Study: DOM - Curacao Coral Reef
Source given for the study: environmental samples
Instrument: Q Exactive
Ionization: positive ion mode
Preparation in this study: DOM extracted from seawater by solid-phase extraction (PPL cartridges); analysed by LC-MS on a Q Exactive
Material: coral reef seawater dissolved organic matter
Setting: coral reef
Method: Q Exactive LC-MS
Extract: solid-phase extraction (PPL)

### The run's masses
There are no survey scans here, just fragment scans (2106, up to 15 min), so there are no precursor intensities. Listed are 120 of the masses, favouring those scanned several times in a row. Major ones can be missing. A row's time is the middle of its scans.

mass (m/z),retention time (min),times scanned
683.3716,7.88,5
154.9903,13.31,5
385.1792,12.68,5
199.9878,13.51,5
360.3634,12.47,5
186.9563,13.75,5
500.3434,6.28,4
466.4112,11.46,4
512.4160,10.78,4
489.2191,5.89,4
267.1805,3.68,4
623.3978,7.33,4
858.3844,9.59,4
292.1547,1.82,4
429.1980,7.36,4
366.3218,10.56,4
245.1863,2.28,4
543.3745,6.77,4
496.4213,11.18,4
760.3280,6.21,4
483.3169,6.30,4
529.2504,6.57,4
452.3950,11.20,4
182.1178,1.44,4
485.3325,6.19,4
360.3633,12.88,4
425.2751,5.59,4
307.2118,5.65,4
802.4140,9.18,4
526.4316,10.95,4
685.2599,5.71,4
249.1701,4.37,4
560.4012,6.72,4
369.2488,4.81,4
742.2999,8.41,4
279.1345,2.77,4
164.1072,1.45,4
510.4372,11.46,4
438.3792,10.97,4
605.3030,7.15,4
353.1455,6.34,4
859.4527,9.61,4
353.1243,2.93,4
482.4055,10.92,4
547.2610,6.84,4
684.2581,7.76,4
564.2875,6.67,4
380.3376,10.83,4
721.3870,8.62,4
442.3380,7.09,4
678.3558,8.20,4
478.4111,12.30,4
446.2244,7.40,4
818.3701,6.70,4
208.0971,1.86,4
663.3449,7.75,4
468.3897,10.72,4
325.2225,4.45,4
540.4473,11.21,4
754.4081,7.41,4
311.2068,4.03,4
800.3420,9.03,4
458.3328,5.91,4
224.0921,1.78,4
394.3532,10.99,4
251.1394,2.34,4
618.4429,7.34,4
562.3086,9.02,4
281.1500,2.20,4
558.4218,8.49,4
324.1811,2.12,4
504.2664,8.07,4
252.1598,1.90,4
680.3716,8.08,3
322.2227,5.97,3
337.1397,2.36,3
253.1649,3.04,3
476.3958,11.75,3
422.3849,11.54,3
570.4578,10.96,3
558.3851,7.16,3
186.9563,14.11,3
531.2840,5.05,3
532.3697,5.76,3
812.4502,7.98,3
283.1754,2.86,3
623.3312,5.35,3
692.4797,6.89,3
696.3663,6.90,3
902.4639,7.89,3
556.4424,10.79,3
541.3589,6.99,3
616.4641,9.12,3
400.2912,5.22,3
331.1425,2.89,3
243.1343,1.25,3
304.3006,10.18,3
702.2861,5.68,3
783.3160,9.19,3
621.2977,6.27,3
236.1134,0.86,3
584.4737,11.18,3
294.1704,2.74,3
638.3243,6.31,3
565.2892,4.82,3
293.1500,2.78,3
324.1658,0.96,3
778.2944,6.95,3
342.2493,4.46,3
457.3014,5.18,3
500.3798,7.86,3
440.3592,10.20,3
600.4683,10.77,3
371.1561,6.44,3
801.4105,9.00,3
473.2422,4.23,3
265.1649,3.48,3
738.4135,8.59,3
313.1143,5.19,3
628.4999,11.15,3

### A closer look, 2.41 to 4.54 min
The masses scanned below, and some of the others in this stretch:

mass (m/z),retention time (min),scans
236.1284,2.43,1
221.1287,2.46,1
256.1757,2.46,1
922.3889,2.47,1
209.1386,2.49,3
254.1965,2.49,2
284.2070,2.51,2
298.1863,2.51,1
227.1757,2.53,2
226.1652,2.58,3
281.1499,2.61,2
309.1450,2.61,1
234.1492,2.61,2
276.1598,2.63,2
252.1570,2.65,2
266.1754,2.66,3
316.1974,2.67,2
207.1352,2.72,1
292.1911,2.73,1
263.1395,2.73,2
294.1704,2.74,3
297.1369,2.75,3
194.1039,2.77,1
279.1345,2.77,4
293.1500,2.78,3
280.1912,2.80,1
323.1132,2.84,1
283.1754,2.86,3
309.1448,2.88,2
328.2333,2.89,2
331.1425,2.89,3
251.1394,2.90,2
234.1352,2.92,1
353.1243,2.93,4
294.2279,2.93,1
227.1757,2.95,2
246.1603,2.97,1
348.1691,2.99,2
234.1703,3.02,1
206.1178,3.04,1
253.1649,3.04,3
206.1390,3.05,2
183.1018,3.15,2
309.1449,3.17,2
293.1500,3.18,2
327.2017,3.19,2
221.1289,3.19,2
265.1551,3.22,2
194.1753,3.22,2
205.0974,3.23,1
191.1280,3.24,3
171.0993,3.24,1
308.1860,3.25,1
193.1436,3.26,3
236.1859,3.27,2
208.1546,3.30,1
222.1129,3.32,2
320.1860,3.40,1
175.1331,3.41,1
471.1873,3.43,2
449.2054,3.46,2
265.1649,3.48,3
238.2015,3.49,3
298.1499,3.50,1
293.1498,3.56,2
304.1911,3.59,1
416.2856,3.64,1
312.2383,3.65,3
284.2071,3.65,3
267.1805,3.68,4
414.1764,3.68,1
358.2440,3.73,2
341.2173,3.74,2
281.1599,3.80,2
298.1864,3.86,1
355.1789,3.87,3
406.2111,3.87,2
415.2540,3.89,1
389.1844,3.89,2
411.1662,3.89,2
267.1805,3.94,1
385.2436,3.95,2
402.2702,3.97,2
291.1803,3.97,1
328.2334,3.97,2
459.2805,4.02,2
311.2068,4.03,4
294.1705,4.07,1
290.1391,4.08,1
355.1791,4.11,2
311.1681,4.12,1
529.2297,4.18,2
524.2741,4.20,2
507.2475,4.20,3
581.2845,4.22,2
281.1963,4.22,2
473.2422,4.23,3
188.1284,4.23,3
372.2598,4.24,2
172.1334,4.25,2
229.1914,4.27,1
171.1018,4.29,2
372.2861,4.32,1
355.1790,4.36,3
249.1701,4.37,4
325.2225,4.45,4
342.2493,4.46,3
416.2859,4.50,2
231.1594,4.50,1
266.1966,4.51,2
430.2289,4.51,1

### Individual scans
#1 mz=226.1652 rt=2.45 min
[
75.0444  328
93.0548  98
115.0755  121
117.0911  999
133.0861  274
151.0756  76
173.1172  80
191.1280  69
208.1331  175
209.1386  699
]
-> Ion C9H24NO5+, likely [M+NH4]+ of C9H20O5; structure open. (p = 0.99). Likely class: Glycerolipids.
Candidates for C9H20O5 [M+NH4]+, with the chance of each:
- 3-[2-(2-hydroxypropoxy)propoxy]propane-1,2-diol, CC(O)COC(C)COCC(O)CO, p=17%
- CC(O)COCC(C)OCC(O)CO (in silico), p=5%
- none of these, p=78%
Assigned peaks:
- m/z 75.0444 C3H7O2+
- m/z 93.0548 C3H9O3+
- m/z 115.0755 C6H11O2+
- m/z 117.0911 C6H13O2+
- m/z 133.0861 C6H13O3+
- m/z 173.1172 C9H17O3+ (loss of 2 H2O + NH3)
- m/z 191.1280 C9H19O4+ (loss of H2O + NH3)
- m/z 209.1386 C9H21O5+ (loss of NH3)

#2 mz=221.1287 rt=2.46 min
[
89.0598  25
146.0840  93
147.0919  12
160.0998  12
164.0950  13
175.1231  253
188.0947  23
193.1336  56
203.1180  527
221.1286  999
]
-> Ion C12H17N2O2+, likely [M+H]+ of C12H16N2O2; structure open. (p = 0.76).
Assigned peaks:
- m/z 146.0840 C9H10N2+•
- m/z 175.1231 C11H15N2+ (loss of CH2O2)
- m/z 193.1336 C11H17N2O+ (loss of CO)
- m/z 203.1180 C12H15N2O+ (loss of H2O)
- m/z 221.1286 C12H17N2O2+ (precursor)

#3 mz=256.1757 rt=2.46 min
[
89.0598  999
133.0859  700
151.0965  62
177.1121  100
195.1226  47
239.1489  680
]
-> pentaethylene glycol, OCCOCCOCCOCCOCCO; C10H22O6, [M+NH4]+. No standard was run. (p = 0.91).
Candidates for C10H22O6 [M+NH4]+, with the chance of each:
- pentaethylene glycol, OCCOCCOCCOCCOCCO, p=91%
- none of these, p=9%
Assigned peaks:
- m/z 89.0598 C4H9O2+ (*CCOCCO)
- m/z 133.0859 C6H13O3+ (*CCOCCOCCO)
- m/z 151.0965 C6H15O4+ (*OCCOCCOCCO)
- m/z 177.1121 C8H17O4+ (*CCOCCOCCOCCO)
- m/z 195.1226 C8H19O5+ (*OCCOCCOCCOCCO)
- m/z 239.1489 C10H23O6+ (loss of NH3)

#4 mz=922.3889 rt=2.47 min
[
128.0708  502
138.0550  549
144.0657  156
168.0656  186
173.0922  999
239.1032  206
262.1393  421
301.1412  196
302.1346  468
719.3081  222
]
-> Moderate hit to (NAG)(anNAM)-AemA, CC(=O)NC1C(OC2C3COC(O3)C(NC(C)=O)C2OC(C)C(=O)NC(C)C(=O)NC(CCC(=O)NC(CCCC(N)C(=O)O)C(=O)NC(C)C(=O)O)C(=O)O)OC(CO)C(O)C1O; C37H59N7O20 as [M+H]+. The formula is firmer than the structure.
Assigned peaks:
- m/z 128.0708 C6H10NO2+
- m/z 138.0550 C7H8NO2+
- m/z 144.0657 C6H10NO3+
- m/z 168.0656 C8H10NO3+
- m/z 173.0922 C7H13N2O3+
- m/z 262.1393 C10H20N3O5+
- m/z 301.1412 C14H17N6O2+
- m/z 302.1346 C12H20N3O6+

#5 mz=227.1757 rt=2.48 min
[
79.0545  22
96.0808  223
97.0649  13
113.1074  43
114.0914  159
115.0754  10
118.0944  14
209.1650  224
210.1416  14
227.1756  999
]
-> The ion is C12H23N2O2+. (p = 0.99).
Assigned peaks:
- m/z 79.0545 C6H7+
- m/z 96.0808 C6H10N+
- m/z 97.0649 C6H9O+
- m/z 113.1074 C6H13N2+
- m/z 114.0914 C6H12NO+
- m/z 115.0754 C6H11O2+
- m/z 209.1650 C12H21N2O+ (loss of H2O)
- m/z 227.1756 C12H23N2O2+ (precursor)

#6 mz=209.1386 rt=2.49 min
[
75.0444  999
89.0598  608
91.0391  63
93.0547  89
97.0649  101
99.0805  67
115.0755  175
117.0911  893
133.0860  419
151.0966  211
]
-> Ion C9H21O5+, likely [M+H]+ of C9H20O5; structure open. (p = 0.98).
Candidates for C9H20O5 [M+H]+, with the chance of each:
- 3-[2-(2-hydroxypropoxy)propoxy]propane-1,2-diol, CC(O)COC(C)COCC(O)CO, p=18%
- CC(O)COCC(C)OCC(O)CO (in silico), p=4%
- CC(CO)OCC(C)OCC(O)CO (in silico), p=3%
- none of these, p=75%
Assigned peaks:
- m/z 75.0444 C3H7O2+
- m/z 89.0598 C4H9O2+
- m/z 91.0391 C3H7O3+
- m/z 93.0547 C3H9O3+
- m/z 97.0649 C6H9O+
- m/z 99.0805 C6H11O+
- m/z 115.0755 C6H11O2+
- m/z 117.0911 C6H13O2+ (loss of C3H8O3)
- m/z 133.0860 C6H13O3+ (loss of C3H8O2)
- m/z 151.0966 C6H15O4+ (loss of C3H6O)

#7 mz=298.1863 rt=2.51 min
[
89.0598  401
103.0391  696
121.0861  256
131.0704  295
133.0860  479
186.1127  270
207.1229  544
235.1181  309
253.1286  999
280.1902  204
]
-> The ion is C12H28NO7+. (p = 0.96).
Assigned peaks:
- m/z 89.0598 C4H9O2+
- m/z 103.0391 C4H7O3+
- m/z 121.0861 C5H13O3+
- m/z 131.0704 C6H11O3+
- m/z 133.0860 C6H13O3+
- m/z 186.1127 C9H16NO3+
- m/z 207.1229 C9H19O5+ (loss of C3H9NO2)
- m/z 235.1181 C10H19O6+
- m/z 253.1286 C10H21O7+ (loss of C2H7N)

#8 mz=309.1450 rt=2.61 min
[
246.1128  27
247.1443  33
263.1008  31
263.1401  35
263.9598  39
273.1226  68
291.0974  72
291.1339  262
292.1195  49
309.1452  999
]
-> The ion is C15H21N2O5+. (p = 0.99).
Assigned peaks:
- m/z 246.1128 C14H16NO3+ (loss of CH5NO2)
- m/z 247.1443 C14H19N2O2+ (loss of CH2O3)
- m/z 263.1401 C14H19N2O3+ (loss of CH2O2)
- m/z 273.1226 C15H17N2O3+ (loss of 2 H2O)
- m/z 291.1339 C15H19N2O4+ (loss of H2O)
- m/z 309.1452 C15H21N2O5+ (precursor)

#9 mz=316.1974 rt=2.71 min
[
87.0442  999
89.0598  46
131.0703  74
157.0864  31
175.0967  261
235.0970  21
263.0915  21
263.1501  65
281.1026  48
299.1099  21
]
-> Ion formula probably C12H30NO8+. (p = 0.66).
Assigned peaks:
- m/z 87.0442 C4H7O2+
- m/z 89.0598 C4H9O2+
- m/z 131.0703 C6H11O3+
- m/z 263.1501 C12H23O6+ (loss of 2 H2O + NH3)

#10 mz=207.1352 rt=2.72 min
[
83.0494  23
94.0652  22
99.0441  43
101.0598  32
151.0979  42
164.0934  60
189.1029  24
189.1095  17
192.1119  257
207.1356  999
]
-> Small ions: 164.0934 C7H10N5+, 151.0979 C7H11N4+, 101.0598 C5H9O2+, 99.0441 C5H7O2+, 83.0494 C5H7O+. No confident formula. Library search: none.

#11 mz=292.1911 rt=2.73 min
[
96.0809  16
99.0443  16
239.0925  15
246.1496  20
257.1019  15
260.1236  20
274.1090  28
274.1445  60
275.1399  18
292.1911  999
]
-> Mass differences fit C2H6O to 246.1496. Small ions: 99.0443 C5H7O2+, 96.0809 C6H10N+. No confident formula. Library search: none.

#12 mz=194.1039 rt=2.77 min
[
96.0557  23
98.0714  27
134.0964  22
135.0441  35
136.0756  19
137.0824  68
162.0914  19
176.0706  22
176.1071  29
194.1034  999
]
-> Ion formula probably C8H12N5O+. This spectrum alone may not be enough to confirm it.

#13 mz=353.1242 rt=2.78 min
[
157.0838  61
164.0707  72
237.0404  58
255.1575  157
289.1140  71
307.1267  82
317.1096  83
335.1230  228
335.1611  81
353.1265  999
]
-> Ion formula probably C12H26NaO8S+.

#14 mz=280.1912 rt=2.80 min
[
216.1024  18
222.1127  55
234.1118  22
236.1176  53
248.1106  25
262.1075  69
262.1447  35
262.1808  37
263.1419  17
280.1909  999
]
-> Ion formula probably C16H26NO3+. This scan alone may not settle the call.

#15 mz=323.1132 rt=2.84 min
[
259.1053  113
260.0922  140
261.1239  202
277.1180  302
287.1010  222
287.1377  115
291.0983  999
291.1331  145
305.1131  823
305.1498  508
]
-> Probably not a sample metabolite as such: calcium adduct ion, CaC14H23N2O2S+. (p = 0.57)

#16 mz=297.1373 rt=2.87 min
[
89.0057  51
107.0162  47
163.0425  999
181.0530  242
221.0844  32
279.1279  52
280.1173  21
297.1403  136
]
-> Level 4: C12H24O6S | [M+H]+.
Assigned peaks:
- m/z 89.0057 C3H5OS+
- m/z 107.0162 C3H7O2S+
- m/z 163.0425 C6H11O3S+
- m/z 181.0530 C6H13O4S+
- m/z 297.1403 C12H25O6S+ (precursor)

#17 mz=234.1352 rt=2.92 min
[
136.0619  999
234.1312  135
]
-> Ion C11H16N5O+, likely [M+H]+ of C11H15N5O; structure open. This scan alone may not settle the call. (p = 0.84).
Candidates for C11H15N5O [M+H]+, with the chance of each:
- [(1R,3S)-3-(6-aminopurin-9-yl)cyclopentyl]methanol, Nc1ncnc2c1ncn2C1CCC(CO)C1, p=22%
- none of these, p=78%
Assigned peaks:
- m/z 136.0619 C5H6N5+ (loss of C6H10O)

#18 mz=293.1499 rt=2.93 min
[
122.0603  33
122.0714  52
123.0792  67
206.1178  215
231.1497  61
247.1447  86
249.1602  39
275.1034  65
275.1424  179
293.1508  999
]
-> The ion is C15H21N2O4+. (p = 0.99).
Assigned peaks:
- m/z 122.0603 C7H8NO+
- m/z 206.1178 C12H16NO2+ (loss of C3H5NO2)
- m/z 231.1497 C14H19N2O+ (loss of CH2O3)
- m/z 247.1447 C14H19N2O2+ (loss of CH2O2)
- m/z 249.1602 C14H21N2O2+ (loss of CO2)
- m/z 293.1508 C15H21N2O4+ (precursor)

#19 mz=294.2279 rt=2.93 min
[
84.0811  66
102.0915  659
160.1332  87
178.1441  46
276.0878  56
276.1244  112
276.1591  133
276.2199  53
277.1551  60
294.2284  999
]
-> Ion formula probably C14H32NO5+. (p = 0.67).
Assigned peaks:
- m/z 84.0811 C5H10N+
- m/z 102.0915 C5H12NO+
- m/z 160.1332 C8H18NO2+
- m/z 178.1441 C8H20NO3+
- m/z 294.2284 C14H32NO5+ (precursor)

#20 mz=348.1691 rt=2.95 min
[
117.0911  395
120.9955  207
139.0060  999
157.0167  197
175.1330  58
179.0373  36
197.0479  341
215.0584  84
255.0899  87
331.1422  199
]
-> Ion C12H30NO8S+, likely [M+NH4]+ of C12H26O8S; structure open. (p = 0.94).
Candidates for C12H26O8S [M+NH4]+, with the chance of each:
- CC(O)COC(C)COC(C)COCC(O)CS(=O)(=O)O (in silico), p=5%
- CC(CO)OCC(C)OCC(C)OCC(O)CS(=O)(=O)O (in silico), p=5%
- none of these, p=90%
Assigned peaks:
- m/z 117.0911 C6H13O2+
- m/z 120.9955 C3H5O3S+
- m/z 139.0060 C3H7O4S+
- m/z 157.0167 C3H9O5S+
- m/z 175.1330 C9H19O3+
- m/z 215.0584 C6H15O6S+
- m/z 255.0899 C9H19O6S+
- m/z 331.1422 C12H27O8S+ (loss of NH3)

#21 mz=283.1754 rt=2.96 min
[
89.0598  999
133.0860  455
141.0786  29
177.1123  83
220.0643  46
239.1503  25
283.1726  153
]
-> Putatively Hexaethylene glycol (C12H26O7, [M+H]+): OCCOCCOCCOCCOCCOCCO.
Assigned peaks:
- m/z 89.0598 C4H9O2+ (*CCOCCO)
- m/z 133.0860 C6H13O3+ (*CCOCCOCCO)
- m/z 177.1123 C8H17O4+ (*CCOCCOCCOCCO)
- m/z 283.1726 C12H27O7+ (precursor)

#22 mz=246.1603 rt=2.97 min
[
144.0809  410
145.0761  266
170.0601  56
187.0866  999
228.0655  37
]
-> The ion is C14H20N3O+. (p = 0.98).
Assigned peaks:
- m/z 144.0809 C10H10N+
- m/z 145.0761 C9H9N2+
- m/z 187.0866 C11H11N2O+ (loss of C3H9N)

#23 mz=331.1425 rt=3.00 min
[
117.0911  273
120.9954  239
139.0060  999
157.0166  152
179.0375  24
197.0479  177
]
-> Ion C12H27O8S+, likely [M+H]+ of C12H26O8S; structure open. (p = 0.92).
Candidates for C12H26O8S [M+H]+, with the chance of each:
- CC(O)COC(C)COC(C)COCC(O)CS(=O)(=O)O (in silico), p=6%
- CC(CO)OCC(C)OCC(C)OCC(O)CS(=O)(=O)O (in silico), p=6%
- none of these, p=88%
Assigned peaks:
- m/z 117.0911 C6H13O2+
- m/z 120.9954 C3H5O3S+
- m/z 139.0060 C3H7O4S+
- m/z 157.0166 C3H9O5S+
- m/z 197.0479 C6H13O5S+

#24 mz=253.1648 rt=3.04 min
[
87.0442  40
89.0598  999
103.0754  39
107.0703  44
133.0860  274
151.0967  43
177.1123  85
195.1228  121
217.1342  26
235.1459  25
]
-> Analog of Tetraethyleneglycol monobutyl ether (CCCCOCCOCCOCCOCCO); mass difference +1.9793, +O -CH2. So [M+H]+ of C11H24O6. The scaffold is a hypothesis.
Assigned peaks:
- m/z 87.0442 C4H7O2+
- m/z 89.0598 C4H9O2+
- m/z 103.0754 C5H11O2+
- m/z 107.0703 C4H11O3+
- m/z 133.0860 C6H13O3+
- m/z 151.0967 C6H15O4+
- m/z 177.1123 C8H17O4+ (loss of C3H8O2)
- m/z 195.1228 C8H19O5+ (loss of C3H6O)

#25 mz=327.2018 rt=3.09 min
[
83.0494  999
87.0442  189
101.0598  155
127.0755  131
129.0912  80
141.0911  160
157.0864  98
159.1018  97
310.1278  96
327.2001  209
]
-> Ion C14H31O8+, likely [M+H]+ of C14H30O8; structure open. (p = 0.96).
Candidates for C14H30O8 [M+H]+, with the chance of each:
- CC(O)COCC(COCCO)(COCCO)COCCO, p=18%
- OCCOCCC(COCCO)(COCCO)COCCO, p=5%
- none of these, p=77%
Assigned peaks:
- m/z 83.0494 C5H7O+
- m/z 87.0442 C4H7O2+
- m/z 101.0598 C5H9O2+
- m/z 127.0755 C7H11O2+
- m/z 129.0912 C7H13O2+
- m/z 141.0911 C8H13O2+
- m/z 157.0864 C8H13O3+
- m/z 159.1018 C8H15O3+
- m/z 327.2001 C14H31O8+ (precursor)

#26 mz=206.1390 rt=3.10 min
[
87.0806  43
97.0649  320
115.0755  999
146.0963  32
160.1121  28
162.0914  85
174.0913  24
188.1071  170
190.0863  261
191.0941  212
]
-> The ion is C9H20NO4+. This ion alone may not settle the call. (p = 0.98).
Assigned peaks:
- m/z 87.0806 C5H11O+
- m/z 97.0649 C6H9O+
- m/z 115.0755 C6H11O2+ (loss of C3H9NO2)

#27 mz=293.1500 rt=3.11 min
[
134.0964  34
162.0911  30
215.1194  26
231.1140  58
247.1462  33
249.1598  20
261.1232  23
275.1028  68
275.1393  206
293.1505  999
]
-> The ion is C15H21N2O4+. (p = 1.00).
Assigned peaks:
- m/z 134.0964 C9H12N+
- m/z 162.0911 C10H12NO+
- m/z 231.1140 C13H15N2O2+ (loss of C2H6O2)
- m/z 249.1598 C14H21N2O2+ (loss of CO2)
- m/z 261.1232 C14H17N2O3+ (loss of CH4O)
- m/z 275.1393 C15H19N2O3+ (loss of H2O)
- m/z 293.1505 C15H21N2O4+ (precursor)

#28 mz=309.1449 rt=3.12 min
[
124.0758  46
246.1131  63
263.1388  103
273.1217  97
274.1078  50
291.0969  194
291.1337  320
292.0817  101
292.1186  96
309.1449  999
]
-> The ion is C15H21N2O5+. (p = 0.99).
Assigned peaks:
- m/z 124.0758 C7H10NO+
- m/z 246.1131 C14H16NO3+ (loss of CH5NO2)
- m/z 263.1388 C14H19N2O3+ (loss of CH2O2)
- m/z 274.1078 C15H16NO4+ (loss of H2O + NH3)
- m/z 291.1337 C15H19N2O4+ (loss of H2O)
- m/z 292.1186 C15H18NO5+ (loss of NH3)
- m/z 309.1449 C15H21N2O5+ (precursor)

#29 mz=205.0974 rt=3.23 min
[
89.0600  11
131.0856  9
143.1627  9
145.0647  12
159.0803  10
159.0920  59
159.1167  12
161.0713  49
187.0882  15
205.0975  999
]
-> The ion is C11H13N2O2+. (p = 1.00).
Assigned peaks:
- m/z 131.0856 C10H11+ (loss of CH2N2O2)
- m/z 145.0647 C10H9O+ (loss of CH4N2O)
- m/z 159.0920 C10H11N2+ (loss of CH2O2)
- m/z 161.0713 C9H9N2O+ (loss of C2H4O)
- m/z 205.0975 C11H13N2O2+ (precursor)

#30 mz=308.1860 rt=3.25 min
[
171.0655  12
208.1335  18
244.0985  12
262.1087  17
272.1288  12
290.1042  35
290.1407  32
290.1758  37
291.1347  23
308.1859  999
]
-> The ion is C17H26NO4+. (p = 0.94).
Assigned peaks:
- m/z 171.0655 C8H11O4+
- m/z 208.1335 C12H18NO2+
- m/z 290.1758 C17H24NO3+ (loss of H2O)
- m/z 308.1859 C17H26NO4+ (precursor)

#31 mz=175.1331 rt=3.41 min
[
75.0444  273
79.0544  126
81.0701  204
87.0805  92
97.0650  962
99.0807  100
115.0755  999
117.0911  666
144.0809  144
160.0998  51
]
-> The ion is C9H19O3+. (p = 1.00).
Assigned peaks:
- m/z 75.0444 C3H7O2+
- m/z 79.0544 C6H7+
- m/z 81.0701 C6H9+
- m/z 87.0805 C5H11O+ (loss of C4H8O2)
- m/z 97.0650 C6H9O+
- m/z 99.0807 C6H11O+ (loss of C3H8O2)
- m/z 115.0755 C6H11O2+ (loss of C3H8O)
- m/z 117.0911 C6H13O2+ (loss of C3H6O)

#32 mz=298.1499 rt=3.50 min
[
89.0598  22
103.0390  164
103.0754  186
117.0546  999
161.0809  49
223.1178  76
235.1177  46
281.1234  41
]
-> The ion is C11H24NO8+. (p = 1.00).
Assigned peaks:
- m/z 103.0390 C4H7O3+
- m/z 103.0754 C5H11O2+
- m/z 117.0546 C5H9O3+
- m/z 161.0809 C7H13O4+
- m/z 223.1178 C9H19O6+ (loss of C2H5NO2)
- m/z 235.1177 C10H19O6+ (loss of CH5NO2)
- m/z 281.1234 C11H21O8+ (loss of NH3)

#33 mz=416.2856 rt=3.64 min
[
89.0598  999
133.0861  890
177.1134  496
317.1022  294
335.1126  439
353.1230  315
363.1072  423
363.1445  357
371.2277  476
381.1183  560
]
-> Ion formula probably C18H42NO9+. This scan alone may not settle the call. Much of the strong signal is not assigned to this ion.

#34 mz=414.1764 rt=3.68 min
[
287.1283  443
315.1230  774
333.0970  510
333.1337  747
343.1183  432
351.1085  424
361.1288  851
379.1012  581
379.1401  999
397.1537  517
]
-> Mass differences fit H2O + NH3 to 379.1401. Ranked ion formulas (unconfirmed): C19H28NO9+, score 0.83. The first would be C19H24O9 as [M+NH4]+. Assuming C19H28NO9+: peaks explained: 379.1401 C19H23O8+, 361.1288 C19H21O7+, 351.1085 C17H19O8+, 343.1183 C19H19O6+, 333.1337 C18H21O6+, 333.0970 C17H17O7+, 315.1230 C18H19O5+, 287.1283 C17H19O4+. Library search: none.

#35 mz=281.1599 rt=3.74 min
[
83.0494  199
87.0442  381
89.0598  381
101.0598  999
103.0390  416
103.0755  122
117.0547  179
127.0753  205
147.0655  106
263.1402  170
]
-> Ion C12H25O7+, likely [M+H]+ of C12H24O7; structure open. (p = 0.92).
Assigned peaks:
- m/z 83.0494 C5H7O+
- m/z 87.0442 C4H7O2+
- m/z 89.0598 C4H9O2+
- m/z 101.0598 C5H9O2+
- m/z 103.0390 C4H7O3+
- m/z 103.0755 C5H11O2+
- m/z 117.0547 C5H9O3+
- m/z 127.0753 C7H11O2+
- m/z 147.0655 C6H11O4+

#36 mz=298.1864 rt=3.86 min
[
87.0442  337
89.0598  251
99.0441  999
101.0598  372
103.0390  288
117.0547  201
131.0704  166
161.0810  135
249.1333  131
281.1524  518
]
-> Elutes with scan 35, and together they fit one molecule, C12H24O7, as [M+H]+ there and [M+NH4]+ here. That would make the ion C12H28NO7+.
Assigned peaks:
- m/z 87.0442 C4H7O2+
- m/z 89.0598 C4H9O2+
- m/z 99.0441 C5H7O2+
- m/z 101.0598 C5H9O2+
- m/z 103.0390 C4H7O3+
- m/z 117.0547 C5H9O3+
- m/z 131.0704 C6H11O3+
- m/z 161.0810 C7H13O4+
- m/z 249.1333 C11H21O6+

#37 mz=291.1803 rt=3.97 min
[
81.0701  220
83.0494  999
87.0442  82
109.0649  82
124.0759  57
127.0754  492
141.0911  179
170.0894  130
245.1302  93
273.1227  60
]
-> Ion C14H27O6+, likely [M+H]+ of C14H26O6; structure open. (p = 0.90).
Assigned peaks:
- m/z 81.0701 C6H9+
- m/z 83.0494 C5H7O+
- m/z 87.0442 C4H7O2+
- m/z 109.0649 C7H9O+
- m/z 127.0754 C7H11O2+
- m/z 141.0911 C8H13O2+

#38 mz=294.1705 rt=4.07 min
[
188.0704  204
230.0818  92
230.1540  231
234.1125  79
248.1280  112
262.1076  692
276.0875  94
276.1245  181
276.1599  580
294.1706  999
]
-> Ion formula probably C16H24NO4+.

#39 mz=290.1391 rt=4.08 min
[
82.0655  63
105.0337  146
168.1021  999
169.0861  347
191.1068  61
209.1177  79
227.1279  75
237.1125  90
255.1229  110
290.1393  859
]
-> [M+H]+ of C16H19NO4; best candidate, uncertain: Benzoylecgonine, CN1C2CCC1C(C(=O)O)C(OC(=O)c1ccccc1)C2. (p = 0.64).
Candidates for C16H19NO4 [M+H]+, with the chance of each:
- Benzoylecgonine, CN1C2CCC1C(C(=O)O)C(OC(=O)c1ccccc1)C2, p=64%
- CN1C2CCC1C(C(=O)c1ccccc1)C(O)C2C(=O)O, p=6%
- CN1C2CCC1CC(OC(=O)c1ccccc1)(C(=O)O)C2, p=4%
- none of these, p=26%
Assigned peaks:
- m/z 82.0655 C5H8N+
- m/z 105.0337 C7H5O+
- m/z 168.1021 C9H14NO2+
- m/z 169.0861 C9H13O3+
- m/z 191.1068 C12H15O2+ (loss of C4H5NO2)
- m/z 209.1177 C12H17O3+ (loss of C4H3NO)
- m/z 237.1125 C13H17O4+ (loss of C3H3N)
- m/z 290.1393 C16H20NO4+ (precursor)

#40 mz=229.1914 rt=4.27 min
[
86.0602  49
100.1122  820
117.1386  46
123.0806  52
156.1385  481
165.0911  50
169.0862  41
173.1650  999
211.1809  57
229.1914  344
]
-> The ion is C12H25N2O2+. (p = 1.00).
Assigned peaks:
- m/z 86.0602 C4H8NO+
- m/z 100.1122 C6H14N+
- m/z 117.1386 C6H17N2+
- m/z 123.0806 C8H11O+
- m/z 156.1385 C9H18NO+ (loss of C3H7NO)
- m/z 173.1650 C9H21N2O+ (loss of C3H4O)
- m/z 211.1809 C12H23N2O+ (loss of H2O)
- m/z 229.1914 C12H25N2O2+ (precursor)

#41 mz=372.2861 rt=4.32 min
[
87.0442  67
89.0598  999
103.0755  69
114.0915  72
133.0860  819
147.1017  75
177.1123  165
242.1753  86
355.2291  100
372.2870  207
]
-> Ion C19H38N3O4+, likely [M+H]+ of C19H37N3O4; structure open. (p = 0.90).
Assigned peaks:
- m/z 87.0442 C4H7O2+
- m/z 103.0755 C5H11O2+
- m/z 114.0915 C6H12NO+
- m/z 147.1017 C7H15O3+
- m/z 242.1753 C13H24NO3+
- m/z 372.2870 C19H38N3O4+ (precursor)

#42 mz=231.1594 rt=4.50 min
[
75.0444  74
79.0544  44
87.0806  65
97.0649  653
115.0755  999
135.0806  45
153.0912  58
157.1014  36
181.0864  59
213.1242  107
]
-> The ion is C12H23O4+. (p = 1.00).
Assigned peaks:
- m/z 75.0444 C3H7O2+
- m/z 79.0544 C6H7+
- m/z 87.0806 C5H11O+
- m/z 97.0649 C6H9O+
- m/z 115.0755 C6H11O2+
- m/z 135.0806 C9H11O+
- m/z 153.0912 C9H13O2+

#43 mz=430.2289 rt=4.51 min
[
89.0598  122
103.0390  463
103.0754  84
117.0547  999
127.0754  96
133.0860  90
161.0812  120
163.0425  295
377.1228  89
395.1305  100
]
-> The ion is C17H36NO11+. (p = 1.00).
Assigned peaks:
- m/z 89.0598 C4H9O2+
- m/z 103.0390 C4H7O3+
- m/z 103.0754 C5H11O2+
- m/z 117.0547 C5H9O3+
- m/z 127.0754 C7H11O2+
- m/z 133.0860 C6H13O3+
- m/z 161.0812 C7H13O4+

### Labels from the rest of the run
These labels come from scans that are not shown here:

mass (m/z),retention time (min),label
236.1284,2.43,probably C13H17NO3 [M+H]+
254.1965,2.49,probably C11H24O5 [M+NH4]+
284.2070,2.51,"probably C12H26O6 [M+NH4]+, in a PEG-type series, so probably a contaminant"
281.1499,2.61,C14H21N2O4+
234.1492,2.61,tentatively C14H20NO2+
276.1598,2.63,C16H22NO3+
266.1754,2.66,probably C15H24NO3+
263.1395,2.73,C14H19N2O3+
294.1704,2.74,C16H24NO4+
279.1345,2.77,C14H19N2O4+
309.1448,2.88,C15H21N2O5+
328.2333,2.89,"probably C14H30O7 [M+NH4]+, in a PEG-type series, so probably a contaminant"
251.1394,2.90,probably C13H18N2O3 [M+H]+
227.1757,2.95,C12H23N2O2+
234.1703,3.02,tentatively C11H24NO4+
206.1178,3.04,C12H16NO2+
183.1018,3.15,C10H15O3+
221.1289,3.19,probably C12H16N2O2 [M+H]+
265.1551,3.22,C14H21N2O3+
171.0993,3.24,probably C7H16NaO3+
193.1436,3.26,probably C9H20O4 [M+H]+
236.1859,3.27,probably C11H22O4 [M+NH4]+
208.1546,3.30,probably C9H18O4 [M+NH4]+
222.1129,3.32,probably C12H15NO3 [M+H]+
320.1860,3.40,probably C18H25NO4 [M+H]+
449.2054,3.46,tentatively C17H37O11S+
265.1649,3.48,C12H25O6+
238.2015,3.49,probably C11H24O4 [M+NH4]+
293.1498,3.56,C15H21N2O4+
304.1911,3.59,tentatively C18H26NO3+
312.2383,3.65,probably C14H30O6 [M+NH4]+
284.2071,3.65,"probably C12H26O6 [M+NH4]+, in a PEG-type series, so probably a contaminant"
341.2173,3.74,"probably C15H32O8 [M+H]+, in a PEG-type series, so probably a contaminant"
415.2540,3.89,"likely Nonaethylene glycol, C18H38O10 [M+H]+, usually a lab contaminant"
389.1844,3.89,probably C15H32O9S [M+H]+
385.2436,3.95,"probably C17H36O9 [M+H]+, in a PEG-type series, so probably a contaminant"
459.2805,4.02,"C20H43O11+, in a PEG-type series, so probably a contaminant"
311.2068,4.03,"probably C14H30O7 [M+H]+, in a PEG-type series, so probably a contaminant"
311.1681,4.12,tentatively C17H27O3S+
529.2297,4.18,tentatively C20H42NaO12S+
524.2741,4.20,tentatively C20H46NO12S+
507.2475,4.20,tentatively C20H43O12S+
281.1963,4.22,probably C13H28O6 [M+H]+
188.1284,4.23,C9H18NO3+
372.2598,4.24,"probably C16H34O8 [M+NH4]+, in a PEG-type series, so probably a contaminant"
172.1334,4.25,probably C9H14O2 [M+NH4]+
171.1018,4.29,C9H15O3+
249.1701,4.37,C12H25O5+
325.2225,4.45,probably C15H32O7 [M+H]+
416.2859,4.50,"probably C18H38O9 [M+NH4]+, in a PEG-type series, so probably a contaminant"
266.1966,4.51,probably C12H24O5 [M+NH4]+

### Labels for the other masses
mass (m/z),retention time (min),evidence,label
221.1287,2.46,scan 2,probably C12H16N2O2 [M+H]+
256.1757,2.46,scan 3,"pentaethylene glycol, C10H22O6 [M+NH4]+, usually a lab contaminant"
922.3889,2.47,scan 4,"tentatively (NAG)(anNAM)-AemA or an isomer, C37H59N7O20 [M+H]+"
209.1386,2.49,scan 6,probably C9H20O5 [M+H]+
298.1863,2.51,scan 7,C12H28NO7+
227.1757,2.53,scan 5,C12H23N2O2+
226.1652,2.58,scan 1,"probably C9H20O5 [M+NH4]+, in a PEG-type series, so probably a contaminant"
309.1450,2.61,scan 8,C15H21N2O5+
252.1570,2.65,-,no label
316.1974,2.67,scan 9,tentatively C12H30NO8+
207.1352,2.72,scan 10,no label
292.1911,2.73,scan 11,no label
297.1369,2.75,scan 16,probably C12H24O6S [M+H]+
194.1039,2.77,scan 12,tentatively C8H12N5O+
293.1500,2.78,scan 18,C15H21N2O4+
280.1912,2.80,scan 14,tentatively C16H26NO3+
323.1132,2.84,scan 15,probably a calcium adduct ion
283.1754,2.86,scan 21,"putatively Hexaethylene glycol, C12H26O7 [M+H]+, usually a lab contaminant"
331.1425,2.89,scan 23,probably C12H26O8S [M+H]+
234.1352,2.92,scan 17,probably C11H15N5O [M+H]+
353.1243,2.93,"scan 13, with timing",probably [M+Na]+ of the molecule that gives 331.1425 (C12H26O8S)
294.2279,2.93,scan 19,tentatively C14H32NO5+
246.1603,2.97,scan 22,C14H20N3O+
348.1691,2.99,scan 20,probably C12H26O8S [M+NH4]+
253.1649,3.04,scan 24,"probably C11H24O6 [M+H]+, in a PEG-type series, so probably a contaminant"
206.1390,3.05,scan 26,probably C9H20NO4+
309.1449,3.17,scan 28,C15H21N2O5+
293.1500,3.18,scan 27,C15H21N2O4+
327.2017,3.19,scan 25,"probably C14H30O8 [M+H]+, in a PEG-type series, so probably a contaminant"
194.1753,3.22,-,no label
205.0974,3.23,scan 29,C11H13N2O2+
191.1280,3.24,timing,probably [M+H]+ of the molecule that gives 208.1546 (C9H18O4)
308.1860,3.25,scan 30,C17H26NO4+
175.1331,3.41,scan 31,C9H19O3+
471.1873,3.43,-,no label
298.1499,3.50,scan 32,C11H24NO8+
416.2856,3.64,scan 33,"tentatively C18H42NO9+ (the spectrum may be mixed), in a PEG-type series, so probably a contaminant"
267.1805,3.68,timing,"probably [M+H]+ of the molecule that gives 284.2071 (C12H26O6), in a PEG-type series, so probably a contaminant"
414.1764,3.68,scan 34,no label
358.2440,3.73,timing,"probably [M+NH4]+ of the molecule that gives 341.2173 (C15H32O8), in a PEG-type series, so probably a contaminant"
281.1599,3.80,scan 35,probably C12H24O7 [M+H]+
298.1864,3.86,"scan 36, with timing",probably [M+NH4]+ of the molecule that gives 281.1599 (C12H24O7)
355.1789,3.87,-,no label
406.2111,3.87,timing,probably [M+NH4]+ of the molecule that gives 389.1844 (C15H32O9S)
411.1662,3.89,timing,probably [M+Na]+ of the molecule that gives 389.1844 (C15H32O9S)
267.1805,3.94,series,"probably a PEG-type polymer or detergent, one of a series 44.026 Da apart in neutral mass"
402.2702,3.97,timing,"probably [M+NH4]+ of the molecule that gives 385.2436 (C17H36O9), in a PEG-type series, so probably a contaminant"
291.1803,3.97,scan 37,probably C14H26O6 [M+H]+
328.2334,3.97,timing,"probably [M+NH4]+ of the molecule that gives 311.2068 (C14H30O7), in a PEG-type series, so probably a contaminant"
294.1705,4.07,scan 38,tentatively C16H24NO4+
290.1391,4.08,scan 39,"tentatively Benzoylecgonine, C16H19NO4 [M+H]+"
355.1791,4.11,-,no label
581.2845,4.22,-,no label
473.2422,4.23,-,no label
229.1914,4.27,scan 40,C12H25N2O2+
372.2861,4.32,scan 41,probably C19H37N3O4 [M+H]+
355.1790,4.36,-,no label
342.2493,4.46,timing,probably [M+NH4]+ of the molecule that gives 325.2225 (C15H32O7)
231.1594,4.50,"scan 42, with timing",probably [M+H-H2O]+ of the molecule that gives 266.1966 (C12H24O5)
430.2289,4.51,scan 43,C17H36NO11+

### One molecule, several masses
- At 2.89 min, 2 masses probably come from one molecule, C12H26O8S: 331.1425 [M+H]+ and 353.1243 [M+Na]+.
- At 3.30 min, 2 masses probably come from one molecule, C9H18O4: 208.1546 [M+NH4]+ and 191.1280 [M+H]+.
- At 3.65 min, 2 masses probably come from one molecule, C12H26O6, in a PEG-type series, so probably a contaminant: 284.2071 [M+NH4]+ and 267.1805 [M+H]+.
- At 3.74 min, 2 masses probably come from one molecule, C15H32O8, in a PEG-type series, so probably a contaminant: 341.2173 [M+H]+ and 358.2440 [M+NH4]+.
- At 3.80 min, 2 masses probably come from one molecule, C12H24O7: 281.1599 [M+H]+ and 298.1864 [M+NH4]+.
- At 3.89 min, 3 masses probably come from one molecule, C15H32O9S: 389.1844 [M+H]+, 411.1662 [M+Na]+ and 406.2111 [M+NH4]+.
- At 3.95 min, 2 masses probably come from one molecule, C17H36O9, in a PEG-type series, so probably a contaminant: 385.2436 [M+H]+ and 402.2702 [M+NH4]+.
- At 4.03 min, 2 masses probably come from one molecule, C14H30O7, in a PEG-type series, so probably a contaminant: 311.2068 [M+H]+ and 328.2334 [M+NH4]+.
- At 4.45 min, 2 masses probably come from one molecule, C15H32O7: 325.2225 [M+H]+ and 342.2493 [M+NH4]+.
- At 4.51 min, 2 masses probably come from one molecule, C12H24O5: 266.1966 [M+NH4]+ and 231.1594 [M+H-H2O]+.